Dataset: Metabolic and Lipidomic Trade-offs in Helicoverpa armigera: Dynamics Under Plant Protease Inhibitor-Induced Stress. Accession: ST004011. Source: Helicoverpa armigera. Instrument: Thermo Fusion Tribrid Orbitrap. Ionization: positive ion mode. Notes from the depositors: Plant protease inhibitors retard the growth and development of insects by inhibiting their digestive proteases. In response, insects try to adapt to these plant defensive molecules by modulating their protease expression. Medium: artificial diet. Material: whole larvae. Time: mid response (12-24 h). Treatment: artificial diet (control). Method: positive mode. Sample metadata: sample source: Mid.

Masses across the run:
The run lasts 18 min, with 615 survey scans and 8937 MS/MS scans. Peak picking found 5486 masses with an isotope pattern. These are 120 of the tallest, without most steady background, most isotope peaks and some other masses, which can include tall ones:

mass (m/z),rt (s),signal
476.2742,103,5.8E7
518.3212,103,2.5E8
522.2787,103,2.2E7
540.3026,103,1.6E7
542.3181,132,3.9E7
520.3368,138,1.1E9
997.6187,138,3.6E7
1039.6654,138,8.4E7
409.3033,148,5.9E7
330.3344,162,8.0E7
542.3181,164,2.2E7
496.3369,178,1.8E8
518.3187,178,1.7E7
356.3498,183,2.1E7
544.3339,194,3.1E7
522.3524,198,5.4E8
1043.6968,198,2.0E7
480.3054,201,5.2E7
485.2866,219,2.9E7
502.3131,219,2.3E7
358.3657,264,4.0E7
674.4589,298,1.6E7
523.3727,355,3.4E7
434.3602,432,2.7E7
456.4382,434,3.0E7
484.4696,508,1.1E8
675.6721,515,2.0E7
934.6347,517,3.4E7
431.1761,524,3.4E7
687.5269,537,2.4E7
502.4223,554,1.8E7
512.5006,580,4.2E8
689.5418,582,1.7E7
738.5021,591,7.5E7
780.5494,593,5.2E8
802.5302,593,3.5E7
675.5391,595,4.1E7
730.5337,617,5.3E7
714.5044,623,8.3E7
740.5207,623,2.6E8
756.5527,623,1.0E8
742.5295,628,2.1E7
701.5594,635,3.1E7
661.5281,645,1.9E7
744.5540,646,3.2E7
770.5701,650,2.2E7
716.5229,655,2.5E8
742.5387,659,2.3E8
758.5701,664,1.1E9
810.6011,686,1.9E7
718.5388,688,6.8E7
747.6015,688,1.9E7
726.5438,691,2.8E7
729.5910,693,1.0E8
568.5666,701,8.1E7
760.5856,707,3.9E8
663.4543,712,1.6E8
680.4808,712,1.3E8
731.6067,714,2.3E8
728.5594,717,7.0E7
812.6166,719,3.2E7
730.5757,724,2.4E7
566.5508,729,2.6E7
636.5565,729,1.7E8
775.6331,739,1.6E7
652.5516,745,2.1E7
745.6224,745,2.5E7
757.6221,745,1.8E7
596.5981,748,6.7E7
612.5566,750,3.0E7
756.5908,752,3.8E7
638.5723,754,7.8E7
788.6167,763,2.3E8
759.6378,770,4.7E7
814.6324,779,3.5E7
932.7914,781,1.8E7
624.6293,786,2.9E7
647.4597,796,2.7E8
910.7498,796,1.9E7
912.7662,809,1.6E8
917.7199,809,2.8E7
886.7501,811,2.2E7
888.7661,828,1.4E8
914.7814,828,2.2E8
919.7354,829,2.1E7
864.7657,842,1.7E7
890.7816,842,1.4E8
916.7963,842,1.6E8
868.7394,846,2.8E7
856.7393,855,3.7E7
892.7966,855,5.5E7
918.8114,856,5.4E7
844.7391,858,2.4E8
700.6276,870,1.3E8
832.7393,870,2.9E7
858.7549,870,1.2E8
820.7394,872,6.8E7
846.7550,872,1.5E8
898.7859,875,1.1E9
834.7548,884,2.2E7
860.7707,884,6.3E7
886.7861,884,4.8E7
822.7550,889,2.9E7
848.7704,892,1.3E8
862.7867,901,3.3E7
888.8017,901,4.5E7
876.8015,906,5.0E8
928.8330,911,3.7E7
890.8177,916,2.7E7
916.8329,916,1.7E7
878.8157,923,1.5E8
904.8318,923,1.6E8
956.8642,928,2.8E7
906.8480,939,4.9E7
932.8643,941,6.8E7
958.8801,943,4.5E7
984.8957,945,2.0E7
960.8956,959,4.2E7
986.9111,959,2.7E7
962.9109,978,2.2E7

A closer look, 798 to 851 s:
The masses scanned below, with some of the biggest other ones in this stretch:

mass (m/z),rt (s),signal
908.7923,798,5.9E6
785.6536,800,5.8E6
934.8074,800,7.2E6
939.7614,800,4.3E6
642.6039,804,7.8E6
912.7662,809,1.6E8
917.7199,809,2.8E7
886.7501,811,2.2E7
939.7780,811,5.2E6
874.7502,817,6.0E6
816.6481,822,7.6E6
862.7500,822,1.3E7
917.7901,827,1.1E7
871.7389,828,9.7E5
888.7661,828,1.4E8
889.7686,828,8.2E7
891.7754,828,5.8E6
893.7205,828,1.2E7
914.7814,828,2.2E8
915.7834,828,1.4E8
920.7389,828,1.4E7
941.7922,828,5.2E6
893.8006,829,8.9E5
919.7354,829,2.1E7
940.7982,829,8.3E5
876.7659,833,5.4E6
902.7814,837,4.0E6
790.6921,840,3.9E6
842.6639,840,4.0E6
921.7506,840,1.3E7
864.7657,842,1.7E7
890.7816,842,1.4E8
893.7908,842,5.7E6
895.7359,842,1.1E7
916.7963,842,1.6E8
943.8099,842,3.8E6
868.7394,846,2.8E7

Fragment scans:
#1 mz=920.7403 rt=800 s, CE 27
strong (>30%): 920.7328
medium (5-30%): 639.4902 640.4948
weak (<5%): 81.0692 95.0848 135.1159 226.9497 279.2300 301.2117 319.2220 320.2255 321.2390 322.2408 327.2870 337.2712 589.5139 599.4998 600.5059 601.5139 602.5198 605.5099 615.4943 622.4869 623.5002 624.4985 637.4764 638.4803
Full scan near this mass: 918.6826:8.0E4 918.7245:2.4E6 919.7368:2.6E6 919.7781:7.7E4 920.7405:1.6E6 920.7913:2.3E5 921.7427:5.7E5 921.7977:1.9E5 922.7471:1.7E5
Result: Best ion formula, uncertain: C57H100NaO7+. The selected precursor is its M+1 isotope peak. (p = 0.81)

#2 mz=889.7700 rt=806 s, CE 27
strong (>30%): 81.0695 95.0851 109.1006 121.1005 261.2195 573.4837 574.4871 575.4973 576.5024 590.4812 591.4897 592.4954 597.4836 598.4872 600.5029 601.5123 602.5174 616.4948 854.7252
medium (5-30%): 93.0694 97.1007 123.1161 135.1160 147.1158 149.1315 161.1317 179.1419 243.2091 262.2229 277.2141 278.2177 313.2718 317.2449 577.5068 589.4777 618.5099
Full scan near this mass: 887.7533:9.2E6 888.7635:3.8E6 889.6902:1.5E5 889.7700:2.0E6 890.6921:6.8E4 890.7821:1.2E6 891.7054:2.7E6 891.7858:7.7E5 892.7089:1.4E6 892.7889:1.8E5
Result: Ion formula C55H102NO7+; adduct and structure open. (p = 0.95) Class: Glycerolipids. The selected precursor is its M+1 isotope peak.

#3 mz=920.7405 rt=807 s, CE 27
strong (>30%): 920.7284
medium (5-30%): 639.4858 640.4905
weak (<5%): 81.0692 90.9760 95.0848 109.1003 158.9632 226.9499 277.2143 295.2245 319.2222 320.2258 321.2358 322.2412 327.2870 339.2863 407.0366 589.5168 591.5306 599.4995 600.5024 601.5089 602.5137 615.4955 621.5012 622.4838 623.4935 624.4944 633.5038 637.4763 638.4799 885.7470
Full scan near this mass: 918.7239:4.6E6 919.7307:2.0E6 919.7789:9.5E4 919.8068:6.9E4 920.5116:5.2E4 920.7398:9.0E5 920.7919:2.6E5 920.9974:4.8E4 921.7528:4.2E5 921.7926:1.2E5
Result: Best ion formula, uncertain: C57H100NaO7+. The selected precursor is its M+1 isotope peak.

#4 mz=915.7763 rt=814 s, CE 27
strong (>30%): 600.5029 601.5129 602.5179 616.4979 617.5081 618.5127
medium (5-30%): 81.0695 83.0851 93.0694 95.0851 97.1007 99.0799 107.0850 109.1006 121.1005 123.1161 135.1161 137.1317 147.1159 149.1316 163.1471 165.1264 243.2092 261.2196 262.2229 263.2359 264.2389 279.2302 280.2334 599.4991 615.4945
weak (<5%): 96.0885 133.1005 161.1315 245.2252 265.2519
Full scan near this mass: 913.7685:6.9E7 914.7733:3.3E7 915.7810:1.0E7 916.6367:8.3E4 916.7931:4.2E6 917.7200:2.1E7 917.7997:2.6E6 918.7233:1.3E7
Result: Best ion formula, uncertain: C57H104NO7+. (p = 0.86) Class: Glycerolipids. The selected precursor is its M+1 isotope peak.

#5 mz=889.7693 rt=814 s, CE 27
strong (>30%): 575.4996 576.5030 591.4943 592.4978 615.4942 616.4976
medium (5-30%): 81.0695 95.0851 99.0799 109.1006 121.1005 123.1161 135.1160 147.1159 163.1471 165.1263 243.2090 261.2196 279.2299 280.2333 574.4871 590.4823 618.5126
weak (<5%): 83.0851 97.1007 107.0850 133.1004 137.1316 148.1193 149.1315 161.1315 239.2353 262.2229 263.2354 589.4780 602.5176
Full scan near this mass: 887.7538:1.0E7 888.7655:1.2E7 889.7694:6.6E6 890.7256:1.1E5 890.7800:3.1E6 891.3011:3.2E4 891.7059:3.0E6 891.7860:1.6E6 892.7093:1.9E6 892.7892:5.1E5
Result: Ion formula C55H102NO7+; adduct and structure open. The selected precursor is its M+1 isotope peak.

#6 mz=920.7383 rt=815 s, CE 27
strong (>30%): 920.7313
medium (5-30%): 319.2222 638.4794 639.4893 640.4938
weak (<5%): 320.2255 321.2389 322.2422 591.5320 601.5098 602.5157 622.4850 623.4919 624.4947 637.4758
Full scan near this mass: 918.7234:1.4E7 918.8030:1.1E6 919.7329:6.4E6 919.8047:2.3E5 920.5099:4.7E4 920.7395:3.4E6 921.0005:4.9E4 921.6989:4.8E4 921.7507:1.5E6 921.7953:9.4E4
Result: Best ion formula, uncertain: C57H100NaO7+. The selected precursor is its M+1 isotope peak.

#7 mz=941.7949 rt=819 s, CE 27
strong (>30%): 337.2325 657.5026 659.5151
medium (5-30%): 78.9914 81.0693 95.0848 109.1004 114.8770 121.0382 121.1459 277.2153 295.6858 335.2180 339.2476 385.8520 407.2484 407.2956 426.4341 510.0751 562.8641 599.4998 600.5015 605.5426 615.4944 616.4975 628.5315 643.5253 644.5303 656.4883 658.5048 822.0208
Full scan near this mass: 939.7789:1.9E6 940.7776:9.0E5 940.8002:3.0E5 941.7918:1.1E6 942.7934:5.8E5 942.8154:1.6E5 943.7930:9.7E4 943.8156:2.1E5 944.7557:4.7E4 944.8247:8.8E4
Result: Best ion formula, uncertain: C58H105N2O7+. Another ion of the same compound would help confirm this. (p = 0.52).
Assigned peaks:
- 81.0693: C6H9+
- 95.0848: C7H11+
- 109.1004: C8H13+
- 121.0382: C6H5N2O+
- 277.2153: C18H29O2+
- 337.2325: C15H33N2O6+
- 339.2476: C15H35N2O6+
- 407.2484: C29H31N2+
- 407.2956: C21H43O7+
- 628.5315: C40H70NO4+
- 656.4883: C40H66NO6+
- 657.5026: C41H69O6+

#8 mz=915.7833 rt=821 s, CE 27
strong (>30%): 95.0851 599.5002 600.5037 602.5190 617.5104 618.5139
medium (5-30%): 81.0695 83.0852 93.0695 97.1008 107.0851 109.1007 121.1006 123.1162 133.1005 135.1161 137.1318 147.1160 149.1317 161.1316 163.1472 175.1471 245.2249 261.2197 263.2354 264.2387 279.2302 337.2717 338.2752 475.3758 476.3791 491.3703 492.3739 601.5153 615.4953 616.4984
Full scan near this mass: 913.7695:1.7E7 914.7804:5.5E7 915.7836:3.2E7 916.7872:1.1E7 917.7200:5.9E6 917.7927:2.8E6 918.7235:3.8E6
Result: Best ion formula, uncertain: C57H104NO7+.

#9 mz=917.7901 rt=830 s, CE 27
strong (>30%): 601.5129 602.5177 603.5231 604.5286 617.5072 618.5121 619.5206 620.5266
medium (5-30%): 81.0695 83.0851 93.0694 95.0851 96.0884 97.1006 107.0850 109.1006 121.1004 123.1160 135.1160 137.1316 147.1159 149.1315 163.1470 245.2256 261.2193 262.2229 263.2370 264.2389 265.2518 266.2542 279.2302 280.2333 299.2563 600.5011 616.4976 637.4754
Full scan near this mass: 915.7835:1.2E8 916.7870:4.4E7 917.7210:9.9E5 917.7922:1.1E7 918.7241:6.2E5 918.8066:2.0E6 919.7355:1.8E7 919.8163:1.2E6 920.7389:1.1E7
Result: Best ion formula, uncertain: C56H105N2O7+. Another ion of the same compound would help confirm this. (p = 0.67).
Assigned peaks:
- 81.0695: C6H9+
- 83.0851: C6H11+
- 93.0694: C7H9+
- 95.0851: C7H11+
- 97.1006: C7H13+
- 107.0850: C8H11+
- 109.1006: C8H13+
- 121.1004: C9H13+
- 123.1160: C9H15+
- 135.1160: C10H15+
- 137.1316: C10H17+
- 147.1159: C11H15+
- 149.1315: C11H17+
- 163.1470: C12H19+
- 245.2256: C18H29+
- 261.2193: C18H29O+
- 263.2370: C18H31O+
- 265.2518: C18H33O+
- 279.2302: C18H31O2+
- 299.2563: C18H35O3+
- 603.5231: C34H71N2O6+
- 604.5286: C38H70NO4+
- 619.5206: C34H71N2O7+
- 637.4754: C36H65N2O7+

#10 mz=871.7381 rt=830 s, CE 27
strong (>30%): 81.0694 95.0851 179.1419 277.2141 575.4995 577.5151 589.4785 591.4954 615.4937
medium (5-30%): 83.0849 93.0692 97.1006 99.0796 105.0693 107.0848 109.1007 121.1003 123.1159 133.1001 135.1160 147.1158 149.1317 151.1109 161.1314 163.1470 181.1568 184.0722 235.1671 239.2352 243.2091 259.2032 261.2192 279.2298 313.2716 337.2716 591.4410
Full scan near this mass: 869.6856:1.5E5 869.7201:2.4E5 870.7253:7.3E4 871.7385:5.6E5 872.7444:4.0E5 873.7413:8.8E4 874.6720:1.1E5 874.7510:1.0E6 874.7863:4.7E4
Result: Best ion formula, uncertain: C55H99O7+.
Assigned peaks:
- 81.0694: C6H9+
- 83.0849: C6H11+
- 93.0692: C7H9+
- 95.0851: C7H11+
- 97.1006: C7H13+
- 99.0796: C6H11O+
- 105.0693: C8H9+
- 107.0848: C8H11+
- 109.1007: C8H13+
- 121.1003: C9H13+
- 123.1159: C9H15+
- 133.1001: C10H13+
- 135.1160: C10H15+
- 147.1158: C11H15+
- 149.1317: C11H17+
- 151.1109: C10H15O+
- 161.1314: C12H17+
- 163.1470: C12H19+
- 179.1419: C12H19O+
- 181.1568: C12H21O+
- 235.1671: C15H23O2+
- 239.2352: C16H31O+
- 243.2091: C18H27+
- 259.2032: C18H27O+
- 261.2192: C18H29O+
- 277.2141: C18H29O2+
- 279.2298: C18H31O2+
- 313.2716: C19H37O3+
- 337.2716: C21H37O3+
- 575.4995: C37H67O4+
- 577.5151: C37H69O4+
- 589.4785: C37H65O5+
- 591.4954: C37H67O5+
- 615.4937: C39H67O5+

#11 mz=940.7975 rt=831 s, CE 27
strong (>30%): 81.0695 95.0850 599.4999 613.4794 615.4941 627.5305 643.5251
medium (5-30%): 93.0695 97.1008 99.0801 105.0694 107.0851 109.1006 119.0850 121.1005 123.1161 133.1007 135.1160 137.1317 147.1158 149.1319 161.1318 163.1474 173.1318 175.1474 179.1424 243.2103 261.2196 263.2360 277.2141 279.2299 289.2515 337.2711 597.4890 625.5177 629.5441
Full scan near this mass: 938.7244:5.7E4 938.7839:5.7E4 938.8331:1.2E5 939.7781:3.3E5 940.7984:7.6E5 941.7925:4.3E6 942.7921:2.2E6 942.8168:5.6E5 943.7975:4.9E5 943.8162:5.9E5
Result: Low-mass fragments fit 173.1318 C13H17+, 163.1474 C12H19+, 161.1318 C12H17+, 149.1319 C11H17+, 147.1158 C11H15+, 137.1317 C10H17+, 135.1160 C10H15+, 133.1007 C10H13+, 123.1161 C9H15+, 121.1005 C9H13+, 119.0850 C9H11+, 109.1006 C8H13+, 107.0851 C8H11+, 105.0694 C8H9+, 97.1008 C7H13+, 95.0850 C7H11+, 93.0695 C7H9+, 81.0695 C6H9+.

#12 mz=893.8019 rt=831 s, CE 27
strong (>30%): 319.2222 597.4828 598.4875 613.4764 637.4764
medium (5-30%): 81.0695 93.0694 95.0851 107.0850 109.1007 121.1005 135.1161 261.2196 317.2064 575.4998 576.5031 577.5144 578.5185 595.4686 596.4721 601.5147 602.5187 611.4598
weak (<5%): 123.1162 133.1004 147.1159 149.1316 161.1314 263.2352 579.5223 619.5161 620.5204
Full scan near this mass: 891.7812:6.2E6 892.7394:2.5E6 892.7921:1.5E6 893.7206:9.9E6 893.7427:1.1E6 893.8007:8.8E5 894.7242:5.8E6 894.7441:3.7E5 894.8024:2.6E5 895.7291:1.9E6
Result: Best ion formula, uncertain: C55H106NO7+. The selected precursor is its M+1 isotope peak. The spectrum may be mixed.

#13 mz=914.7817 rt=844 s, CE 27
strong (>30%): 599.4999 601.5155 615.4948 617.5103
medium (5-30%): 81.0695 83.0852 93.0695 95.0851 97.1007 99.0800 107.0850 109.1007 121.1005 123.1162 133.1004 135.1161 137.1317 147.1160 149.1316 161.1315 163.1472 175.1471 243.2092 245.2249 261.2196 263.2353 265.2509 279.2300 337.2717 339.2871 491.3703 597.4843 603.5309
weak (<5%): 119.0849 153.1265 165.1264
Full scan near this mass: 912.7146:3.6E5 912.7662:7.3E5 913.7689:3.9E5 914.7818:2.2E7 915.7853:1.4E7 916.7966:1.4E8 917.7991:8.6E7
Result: Best ion formula, uncertain: C57H104NO7+.
Assigned peaks:
- 81.0695: C6H9+
- 83.0852: C6H11+
- 93.0695: C7H9+
- 95.0851: C7H11+
- 97.1007: C7H13+
- 99.0800: C6H11O+
- 107.0850: C8H11+
- 109.1007: C8H13+
- 119.0849: C9H11+
- 121.1005: C9H13+
- 123.1162: C9H15+
- 133.1004: C10H13+
- 135.1161: C10H15+
- 137.1317: C10H17+
- 147.1160: C11H15+
- 149.1316: C11H17+
- 153.1265: C10H17O+
- 161.1315: C12H17+
- 163.1472: C12H19+
- 165.1264: C11H17O+
- 175.1471: C13H19+
- 243.2092: C18H27+
- 245.2249: C18H29+
- 261.2196: C18H29O+
- 263.2353: C18H31O+
- 265.2509: C18H33O+
- 279.2300: C18H31O2+
- 337.2717: C21H37O3+
- 339.2871: C21H39O3+
- 491.3703: C30H51O5+
- 597.4843: C39H65O4+
- 599.4999: C39H67O4+
- 601.5155: C39H69O4+
- 603.5309: C39H71O4+
- 615.4948: C39H67O5+
- 617.5103: C39H69O5+

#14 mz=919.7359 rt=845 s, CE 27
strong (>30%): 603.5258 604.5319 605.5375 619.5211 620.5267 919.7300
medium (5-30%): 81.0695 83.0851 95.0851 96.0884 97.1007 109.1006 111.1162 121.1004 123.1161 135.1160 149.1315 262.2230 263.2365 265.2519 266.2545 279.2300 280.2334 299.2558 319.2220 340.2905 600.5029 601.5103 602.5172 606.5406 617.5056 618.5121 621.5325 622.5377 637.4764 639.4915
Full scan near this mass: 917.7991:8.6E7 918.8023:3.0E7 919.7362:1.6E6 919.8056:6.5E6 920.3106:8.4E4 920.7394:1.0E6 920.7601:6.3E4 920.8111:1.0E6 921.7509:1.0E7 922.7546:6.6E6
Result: Best ion formula, uncertain: C57H100NaO7+. (p = 0.80) The spectrum may be mixed.
Assigned peaks:
- 81.0695: C6H9+
- 83.0851: C6H11+
- 95.0851: C7H11+
- 97.1007: C7H13+
- 109.1006: C8H13+
- 111.1162: C8H15+
- 121.1004: C9H13+
- 123.1161: C9H15+
- 135.1160: C10H15+
- 149.1315: C11H17+
- 263.2365: C18H31O+
- 265.2519: C18H33O+
- 299.2558: C18H35O3+
- 319.2220: C18H32NaO3+
- 601.5103: C37H70NaO4+
- 603.5258: C37H72NaO4+
- 617.5056: C37H70NaO5+
- 619.5211: C37H72NaO5+
- 919.7300: C57H100NaO7+ precursor

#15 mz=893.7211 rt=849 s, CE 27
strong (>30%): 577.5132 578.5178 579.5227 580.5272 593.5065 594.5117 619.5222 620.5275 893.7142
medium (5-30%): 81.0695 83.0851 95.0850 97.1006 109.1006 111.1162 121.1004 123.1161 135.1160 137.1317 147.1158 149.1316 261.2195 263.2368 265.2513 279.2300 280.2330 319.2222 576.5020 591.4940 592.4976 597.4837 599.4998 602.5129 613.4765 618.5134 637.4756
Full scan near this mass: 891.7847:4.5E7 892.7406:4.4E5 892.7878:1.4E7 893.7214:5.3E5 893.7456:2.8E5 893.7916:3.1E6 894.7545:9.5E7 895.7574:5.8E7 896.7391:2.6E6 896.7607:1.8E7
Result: This mass peaks at the same time as that of scan 10, and together they fit one molecule, C55H98O7, as [M+H]+ there and [M+Na]+ here. So this ion is probably C55H98NaO7+.
Assigned peaks:
- 81.0695: C6H9+
- 83.0851: C6H11+
- 95.0850: C7H11+
- 97.1006: C7H13+
- 109.1006: C8H13+
- 111.1162: C8H15+
- 121.1004: C9H13+
- 123.1161: C9H15+
- 135.1160: C10H15+
- 137.1317: C10H17+
- 147.1158: C11H15+
- 149.1316: C11H17+
- 263.2368: C18H31O+
- 265.2513: C18H33O+
- 319.2222: C18H32NaO3+
- 637.4756: C39H66NaO5+
- 893.7142: C55H98NaO7+ precursor

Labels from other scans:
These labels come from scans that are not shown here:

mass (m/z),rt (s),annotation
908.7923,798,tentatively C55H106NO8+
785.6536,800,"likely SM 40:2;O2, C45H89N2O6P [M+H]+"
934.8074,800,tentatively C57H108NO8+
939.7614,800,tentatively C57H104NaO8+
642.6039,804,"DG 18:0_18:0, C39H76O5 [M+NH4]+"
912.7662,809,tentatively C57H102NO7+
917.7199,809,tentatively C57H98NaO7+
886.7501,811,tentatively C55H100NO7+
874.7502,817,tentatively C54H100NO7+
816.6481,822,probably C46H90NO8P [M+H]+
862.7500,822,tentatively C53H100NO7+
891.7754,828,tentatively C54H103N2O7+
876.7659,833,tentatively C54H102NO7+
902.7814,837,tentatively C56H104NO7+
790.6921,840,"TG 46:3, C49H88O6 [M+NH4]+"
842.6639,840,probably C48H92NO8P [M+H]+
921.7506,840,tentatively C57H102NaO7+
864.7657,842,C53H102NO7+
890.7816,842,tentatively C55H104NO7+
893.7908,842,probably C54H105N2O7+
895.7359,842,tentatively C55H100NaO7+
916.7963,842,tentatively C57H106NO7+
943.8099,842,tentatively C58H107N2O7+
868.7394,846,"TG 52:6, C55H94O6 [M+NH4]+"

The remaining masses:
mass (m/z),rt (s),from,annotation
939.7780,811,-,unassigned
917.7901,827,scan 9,tentatively C56H105N2O7+
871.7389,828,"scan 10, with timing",probably [M+H]+ of the molecule that gives 893.7205 (tentatively C55H98O7)
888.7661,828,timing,probably [M+NH4]+ of the molecule that gives 893.7205 (tentatively C55H98O7)
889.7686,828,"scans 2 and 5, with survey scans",probably an isotope peak of 888.7661
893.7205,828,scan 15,"tentatively C55H98NaO7+ (the spectrum may be mixed), which with 871.7389 and 888.7661 fits [M+Na]+ of C55H98O7"
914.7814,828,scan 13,tentatively C57H104NO7+
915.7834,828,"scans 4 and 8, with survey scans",probably an isotope peak of 914.7814
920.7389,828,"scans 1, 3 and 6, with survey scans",probably an isotope peak of 919.7354
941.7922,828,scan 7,tentatively C58H105N2O7+
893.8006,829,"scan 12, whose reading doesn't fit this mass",unassigned
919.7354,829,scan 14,tentatively C57H100NaO7+ (the spectrum may be mixed)
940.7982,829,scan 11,unassigned

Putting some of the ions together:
- At 828 s, 3 masses probably come from one molecule, C55H98O7: 893.7205 [M+Na]+, 871.7389 [M+H]+ and 888.7661 [M+NH4]+.